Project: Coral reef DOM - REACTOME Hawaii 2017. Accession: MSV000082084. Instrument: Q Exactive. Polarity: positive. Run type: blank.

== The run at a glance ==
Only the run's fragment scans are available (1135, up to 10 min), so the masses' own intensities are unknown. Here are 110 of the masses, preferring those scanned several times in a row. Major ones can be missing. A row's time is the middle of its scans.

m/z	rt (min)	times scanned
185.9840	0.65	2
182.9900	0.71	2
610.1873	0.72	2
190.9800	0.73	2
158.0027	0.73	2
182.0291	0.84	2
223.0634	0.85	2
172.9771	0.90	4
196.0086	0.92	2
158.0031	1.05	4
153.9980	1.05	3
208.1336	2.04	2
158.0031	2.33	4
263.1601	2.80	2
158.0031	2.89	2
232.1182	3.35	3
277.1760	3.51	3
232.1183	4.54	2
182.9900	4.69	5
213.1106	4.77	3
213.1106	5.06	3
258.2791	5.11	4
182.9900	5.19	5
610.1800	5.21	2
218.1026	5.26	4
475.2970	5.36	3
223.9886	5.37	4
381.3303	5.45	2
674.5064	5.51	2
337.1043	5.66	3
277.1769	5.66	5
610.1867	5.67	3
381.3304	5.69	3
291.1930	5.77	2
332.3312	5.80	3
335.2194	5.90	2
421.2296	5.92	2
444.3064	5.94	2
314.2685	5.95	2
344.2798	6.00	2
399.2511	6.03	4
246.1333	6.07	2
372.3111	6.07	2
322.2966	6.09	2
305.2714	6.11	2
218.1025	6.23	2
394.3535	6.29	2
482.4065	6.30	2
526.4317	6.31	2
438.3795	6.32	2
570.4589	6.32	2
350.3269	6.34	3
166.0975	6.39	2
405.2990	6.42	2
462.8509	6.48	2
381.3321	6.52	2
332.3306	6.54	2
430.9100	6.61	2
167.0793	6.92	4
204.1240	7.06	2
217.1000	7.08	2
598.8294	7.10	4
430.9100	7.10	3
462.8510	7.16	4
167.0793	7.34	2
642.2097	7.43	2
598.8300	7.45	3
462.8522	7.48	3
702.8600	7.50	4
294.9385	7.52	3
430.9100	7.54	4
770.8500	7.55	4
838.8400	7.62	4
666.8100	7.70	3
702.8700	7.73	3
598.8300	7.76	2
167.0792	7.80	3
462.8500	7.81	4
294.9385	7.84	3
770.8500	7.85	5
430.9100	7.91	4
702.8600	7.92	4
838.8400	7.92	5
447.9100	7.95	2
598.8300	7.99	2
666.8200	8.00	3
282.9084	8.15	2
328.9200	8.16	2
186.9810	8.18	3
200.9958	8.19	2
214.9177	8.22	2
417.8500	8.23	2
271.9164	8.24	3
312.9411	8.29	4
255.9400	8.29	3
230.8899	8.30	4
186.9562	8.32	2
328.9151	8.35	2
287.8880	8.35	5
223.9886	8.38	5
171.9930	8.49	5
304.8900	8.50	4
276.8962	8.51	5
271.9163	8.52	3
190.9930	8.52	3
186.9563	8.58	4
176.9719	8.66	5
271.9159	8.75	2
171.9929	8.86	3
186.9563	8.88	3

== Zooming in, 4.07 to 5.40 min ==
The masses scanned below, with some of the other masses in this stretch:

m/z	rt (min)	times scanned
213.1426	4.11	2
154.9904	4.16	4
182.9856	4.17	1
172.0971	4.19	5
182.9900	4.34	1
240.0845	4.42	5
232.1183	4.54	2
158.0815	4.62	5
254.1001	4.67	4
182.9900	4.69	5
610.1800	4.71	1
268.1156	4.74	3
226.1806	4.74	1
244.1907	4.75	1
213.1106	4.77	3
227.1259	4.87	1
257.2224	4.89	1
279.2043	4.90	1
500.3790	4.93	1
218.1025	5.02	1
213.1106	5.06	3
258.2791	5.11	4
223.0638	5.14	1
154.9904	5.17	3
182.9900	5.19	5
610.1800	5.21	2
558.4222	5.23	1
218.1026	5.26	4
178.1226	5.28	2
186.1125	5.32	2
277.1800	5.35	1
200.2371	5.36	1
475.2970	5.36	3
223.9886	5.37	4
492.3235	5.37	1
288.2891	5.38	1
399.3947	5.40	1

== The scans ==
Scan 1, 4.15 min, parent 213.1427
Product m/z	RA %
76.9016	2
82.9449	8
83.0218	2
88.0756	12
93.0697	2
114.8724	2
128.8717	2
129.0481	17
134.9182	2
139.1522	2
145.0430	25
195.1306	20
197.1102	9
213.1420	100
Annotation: Formula: undetermined. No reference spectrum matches.

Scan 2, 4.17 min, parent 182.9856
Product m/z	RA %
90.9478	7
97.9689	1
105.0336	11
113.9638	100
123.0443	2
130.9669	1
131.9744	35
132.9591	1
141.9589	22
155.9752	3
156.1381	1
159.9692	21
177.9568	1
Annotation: Likely inorganic or metal-containing ion. (p = 0.80)

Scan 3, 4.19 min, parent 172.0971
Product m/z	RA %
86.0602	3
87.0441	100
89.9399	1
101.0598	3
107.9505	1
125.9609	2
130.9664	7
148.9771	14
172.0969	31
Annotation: Ion formula probably C8H14NO3+. This spectrum alone may not be enough to confirm it. (p = 0.60).
Annotated peaks: 172.0969 C8H14NO3+ precursor; 87.0441 C4H7O2+ loss of C4H7NO

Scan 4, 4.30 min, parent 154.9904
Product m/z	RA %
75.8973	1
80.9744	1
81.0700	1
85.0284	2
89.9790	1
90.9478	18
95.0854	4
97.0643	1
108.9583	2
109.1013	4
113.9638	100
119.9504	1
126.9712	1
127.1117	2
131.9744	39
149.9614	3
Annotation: Likely iron adduct ion: FeC4H7N2O+. (p = 0.92)

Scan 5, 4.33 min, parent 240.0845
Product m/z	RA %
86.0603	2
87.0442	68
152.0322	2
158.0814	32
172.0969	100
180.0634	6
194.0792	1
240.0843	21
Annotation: Formula candidates: C9H15NNaO5+ 0.26. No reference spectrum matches.

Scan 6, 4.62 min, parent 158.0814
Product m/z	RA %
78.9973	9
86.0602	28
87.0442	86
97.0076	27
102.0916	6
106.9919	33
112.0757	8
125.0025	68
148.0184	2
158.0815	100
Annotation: Ion formula probably C7H12NO3+.

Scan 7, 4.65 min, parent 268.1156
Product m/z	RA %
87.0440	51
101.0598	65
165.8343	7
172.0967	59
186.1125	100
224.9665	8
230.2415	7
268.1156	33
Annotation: Formula candidates: C11H19NNaO5+ 0.13. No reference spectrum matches.

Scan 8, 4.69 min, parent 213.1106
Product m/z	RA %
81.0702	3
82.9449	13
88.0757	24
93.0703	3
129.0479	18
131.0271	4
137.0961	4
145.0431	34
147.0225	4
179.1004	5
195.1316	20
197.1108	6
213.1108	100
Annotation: Formula: undetermined. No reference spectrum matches.

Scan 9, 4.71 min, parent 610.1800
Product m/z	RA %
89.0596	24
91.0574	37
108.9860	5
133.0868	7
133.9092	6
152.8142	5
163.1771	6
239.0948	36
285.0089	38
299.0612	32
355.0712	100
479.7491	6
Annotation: Likely siloxane background ion. (p = 0.95)

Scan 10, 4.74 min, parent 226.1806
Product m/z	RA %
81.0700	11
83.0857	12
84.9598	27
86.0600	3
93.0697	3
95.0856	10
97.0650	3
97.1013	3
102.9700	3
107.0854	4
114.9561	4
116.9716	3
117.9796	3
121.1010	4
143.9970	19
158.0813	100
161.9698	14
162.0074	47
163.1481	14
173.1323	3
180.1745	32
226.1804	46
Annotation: Ion formula probably C13H24NO2+. This ion alone may not settle the call. Much of the strong signal is not assigned to this ion.

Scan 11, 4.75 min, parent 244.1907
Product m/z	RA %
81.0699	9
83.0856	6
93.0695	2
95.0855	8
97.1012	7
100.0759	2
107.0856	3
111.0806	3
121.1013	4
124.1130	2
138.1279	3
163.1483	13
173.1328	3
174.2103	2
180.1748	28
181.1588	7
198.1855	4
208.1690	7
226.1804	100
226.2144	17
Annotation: Likely formula C13H25NO3 ([M+H]+, ion C13H26NO3+). (p = 0.97). Class: Fatty Acyls.
Annotated peaks: 226.1804 C13H24NO2+ loss of H2O; 208.1690 C13H22NO+ loss of 2 H2O; 181.1588 C12H21O+ loss of CH5NO2; 180.1748 C12H22N+ loss of CH2O2 + H2O; 163.1483 C12H19+; 97.1012 C7H13+; 95.0855 C7H11+; 83.0856 C6H11+; 81.0699 C6H9+
Ranked candidates for C13H25NO3 [M+H]+: 13-amino-13-oxotridecanoic acid, NC(=O)CCCCCCCCCCCC(=O)O (in silico) 0.21; not listed 0.79

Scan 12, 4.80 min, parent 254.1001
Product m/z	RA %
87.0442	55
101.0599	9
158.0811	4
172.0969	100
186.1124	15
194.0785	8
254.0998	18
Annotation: Tentatively 2-[acetyl(2-acetyloxyethyl)amino]ethyl acetate, CC(=O)OCCN(CCOC(C)=O)C(C)=O (C10H17NO5, [M+Na]+). (p = 0.65). Class: Carboxylic acids and derivatives.
Annotated peaks: 254.0998 C10H17NNaO5+ precursor; 194.0785 C8H13NNaO3+ loss of C2H4O2; 186.1124 C9H16NO3+ loss of CHNaO2; 172.0969 C8H14NO3+ loss of C2H3NaO2; 101.0599 C5H9O2+; 87.0442 C4H7O2+
Ranked candidates for C10H17NO5 [M+Na]+: 2-[acetyl(2-acetyloxyethyl)amino]ethyl acetate, CC(=O)OCCN(CCOC(C)=O)C(C)=O 0.65; not listed 0.35

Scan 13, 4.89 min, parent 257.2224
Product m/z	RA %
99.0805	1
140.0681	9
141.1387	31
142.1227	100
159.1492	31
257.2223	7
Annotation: Likely formula C14H28N2O2 ([M+H]+, ion C14H29N2O2+). (p = 0.97). Class: Fatty Acyls.
Annotated peaks: 257.2223 C14H29N2O2+ precursor; 159.1492 C8H19N2O+ loss of C6H10O; 142.1227 C8H16NO+; 141.1387 C8H17N2+
Ranked candidates for C14H28N2O2 [M+H]+: N-[2-(hexanoylamino)ethyl]hexanamide, CCCCCC(=O)NCCNC(=O)CCCCC 0.36; 2-ethyl-N-[2-(2-ethylbutanoylamino)ethyl]butanamide, CCC(CC)C(=O)NCCNC(=O)C(CC)CC 0.06; not listed 0.58

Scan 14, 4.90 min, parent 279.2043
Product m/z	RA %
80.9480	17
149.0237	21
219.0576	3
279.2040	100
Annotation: Elutes with scan 13, and together they fit one molecule, C14H28N2O2, as [M+H]+ there and [M+Na]+ here. So this ion is probably C14H28N2NaO2+.

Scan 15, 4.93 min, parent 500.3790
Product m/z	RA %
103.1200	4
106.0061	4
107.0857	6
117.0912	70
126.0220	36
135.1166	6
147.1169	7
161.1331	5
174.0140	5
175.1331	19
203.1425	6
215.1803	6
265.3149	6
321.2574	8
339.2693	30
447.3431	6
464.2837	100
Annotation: Formula: undetermined. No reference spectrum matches.

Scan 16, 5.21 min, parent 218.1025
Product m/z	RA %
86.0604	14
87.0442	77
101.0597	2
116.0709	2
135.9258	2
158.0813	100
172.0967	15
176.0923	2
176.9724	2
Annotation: Likely formula C9H15NO5 ([M+H]+, ion C9H16NO5+). (p = 0.96). Class: Carboxylic acids and derivatives.
Annotated peaks: 172.0967 C8H14NO3+ loss of CH2O2; 158.0813 C7H12NO3+ loss of C2H4O2; 87.0442 C4H7O2+; 86.0604 C4H8NO+

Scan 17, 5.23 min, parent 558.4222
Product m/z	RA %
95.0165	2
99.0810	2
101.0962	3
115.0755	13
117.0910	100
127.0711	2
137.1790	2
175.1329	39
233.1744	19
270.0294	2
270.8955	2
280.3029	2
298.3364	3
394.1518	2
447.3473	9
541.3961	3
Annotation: Tentatively PPG (9), CC(O)COC(C)COC(C)COC(C)COC(C)COC(C)COC(C)COC(C)COC(C)CO (C27H56O10, [M+NH4]+). (p = 0.67). Class: Organooxygen compounds.
Annotated peaks: 233.1744 C12H25O4+; 175.1329 C9H19O3+; 117.0910 C6H13O2+; 115.0755 C6H11O2+
Ranked candidates for C27H56O10 [M+NH4]+: PPG (9), CC(O)COC(C)COC(C)COC(C)COC(C)COC(C)COC(C)COC(C)COC(C)CO 0.67; not listed 0.33

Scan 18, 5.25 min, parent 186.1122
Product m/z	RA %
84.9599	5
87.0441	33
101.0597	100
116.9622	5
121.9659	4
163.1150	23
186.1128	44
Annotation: The ion is C9H16NO3+. (p = 0.99).
Annotated peaks: 186.1128 C9H16NO3+ precursor; 101.0597 C5H9O2+ loss of C4H7NO; 87.0441 C4H7O2+ loss of C5H9NO

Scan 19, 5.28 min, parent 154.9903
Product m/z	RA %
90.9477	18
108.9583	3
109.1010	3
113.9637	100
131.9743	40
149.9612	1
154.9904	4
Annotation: Likely inorganic or metal-containing ion. (p = 0.80)

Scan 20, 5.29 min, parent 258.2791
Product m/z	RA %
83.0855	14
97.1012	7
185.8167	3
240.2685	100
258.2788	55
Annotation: Likely formula C16H35NO ([M+H]+, ion C16H36NO+). (p = 0.91).
Annotated peaks: 258.2788 C16H36NO+ precursor; 240.2685 C16H34N+ loss of H2O; 97.1012 C7H13+; 83.0855 C6H11+
Ranked candidates for C16H35NO [M+H]+: 1-aminohexadecan-2-ol, CCCCCCCCCCCCCCC(O)CN 0.43; not listed 0.57

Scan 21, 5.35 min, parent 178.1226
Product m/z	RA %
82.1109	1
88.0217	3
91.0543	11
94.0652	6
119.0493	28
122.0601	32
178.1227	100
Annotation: The ion is C11H16NO+. This scan alone may not settle the call. (p = 0.98).
Annotated peaks: 178.1227 C11H16NO+ precursor; 122.0601 C7H8NO+ loss of C4H8; 119.0493 C8H7O+ loss of C3H9N; 94.0652 C6H8N+ loss of C5H8O; 91.0543 C7H7+ loss of C4H9NO
Ranked candidates for C11H16NO [M]+: trimethyl(phenacyl)azanium, C[N+](C)(C)CC(=O)c1ccccc1 0.13; (2-formylphenyl)methyl-trimethylazanium, C[N+](C)(C)Cc1ccccc1C=O 0.05; not listed 0.82

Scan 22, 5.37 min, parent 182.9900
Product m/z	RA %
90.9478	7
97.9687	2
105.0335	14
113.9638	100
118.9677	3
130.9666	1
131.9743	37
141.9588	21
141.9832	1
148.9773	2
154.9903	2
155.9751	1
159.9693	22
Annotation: Likely inorganic or metal-containing ion. (p = 0.80)

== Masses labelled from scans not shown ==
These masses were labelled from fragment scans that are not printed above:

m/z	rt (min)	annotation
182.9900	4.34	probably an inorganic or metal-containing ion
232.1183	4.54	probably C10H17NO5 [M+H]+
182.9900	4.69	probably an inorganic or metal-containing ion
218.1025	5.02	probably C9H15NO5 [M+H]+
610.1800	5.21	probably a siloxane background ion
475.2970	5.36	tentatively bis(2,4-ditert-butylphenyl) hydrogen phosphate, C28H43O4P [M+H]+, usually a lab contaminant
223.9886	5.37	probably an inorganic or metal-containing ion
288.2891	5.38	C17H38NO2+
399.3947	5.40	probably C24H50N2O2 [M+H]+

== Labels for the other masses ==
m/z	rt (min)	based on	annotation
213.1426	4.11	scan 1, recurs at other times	unlabelled (perhaps background, or a peak's tail)
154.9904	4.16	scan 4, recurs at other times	probably an iron adduct ion (perhaps background, or a peak's tail)
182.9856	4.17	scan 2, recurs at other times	probably an inorganic or metal-containing ion (perhaps background, or a peak's tail)
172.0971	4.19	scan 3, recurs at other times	tentatively C8H14NO3+ (perhaps background, or a peak's tail)
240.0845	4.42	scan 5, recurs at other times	unlabelled (perhaps background, or a peak's tail)
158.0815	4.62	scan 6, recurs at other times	tentatively C7H12NO3+ (perhaps background, or a peak's tail)
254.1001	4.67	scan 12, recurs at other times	tentatively 2-[acetyl(2-acetyloxyethyl)amino]ethyl acetate, C10H17NO5 [M+Na]+, usually a lab contaminant (perhaps background, or a peak's tail)
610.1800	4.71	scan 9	probably a siloxane background ion
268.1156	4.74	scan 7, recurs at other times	unlabelled (perhaps background, or a peak's tail)
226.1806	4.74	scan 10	tentatively C13H24NO2+ (the spectrum may be mixed)
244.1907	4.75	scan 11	probably C13H25NO3 [M+H]+
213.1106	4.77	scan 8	unlabelled
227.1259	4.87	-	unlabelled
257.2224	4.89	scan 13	probably C14H28N2O2 [M+H]+
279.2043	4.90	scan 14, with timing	probably [M+Na]+ of the molecule that gives 257.2224 (C14H28N2O2)
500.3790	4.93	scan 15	unlabelled
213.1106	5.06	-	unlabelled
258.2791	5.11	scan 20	probably C16H35NO [M+H]+
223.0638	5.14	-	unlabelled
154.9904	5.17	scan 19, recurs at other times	probably an inorganic or metal-containing ion (perhaps background, or a peak's tail)
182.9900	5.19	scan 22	probably an inorganic or metal-containing ion
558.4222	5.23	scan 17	tentatively PPG (9), C27H56O10 [M+NH4]+, usually a lab contaminant
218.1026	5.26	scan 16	probably C9H15NO5 [M+H]+
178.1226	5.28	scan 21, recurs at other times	probably C11H16NO+ (perhaps background, or a peak's tail)
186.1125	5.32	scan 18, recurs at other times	C9H16NO3+ (perhaps background, or a peak's tail)
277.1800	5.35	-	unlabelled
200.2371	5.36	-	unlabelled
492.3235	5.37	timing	probably [M+NH4]+ of the molecule that gives 475.2970 (C28H43O4P), usually a lab contaminant

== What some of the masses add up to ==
- At 4.89 min, 2 masses probably come from one molecule, C14H28N2O2: 257.2224 [M+H]+ and 279.2043 [M+Na]+.
- At 5.36 min, 2 masses probably come from one molecule, tentatively bis(2,4-ditert-butylphenyl) hydrogen phosphate (C28H43O4P), usually a lab contaminant: 475.2970 [M+H]+ and 492.3235 [M+NH4]+.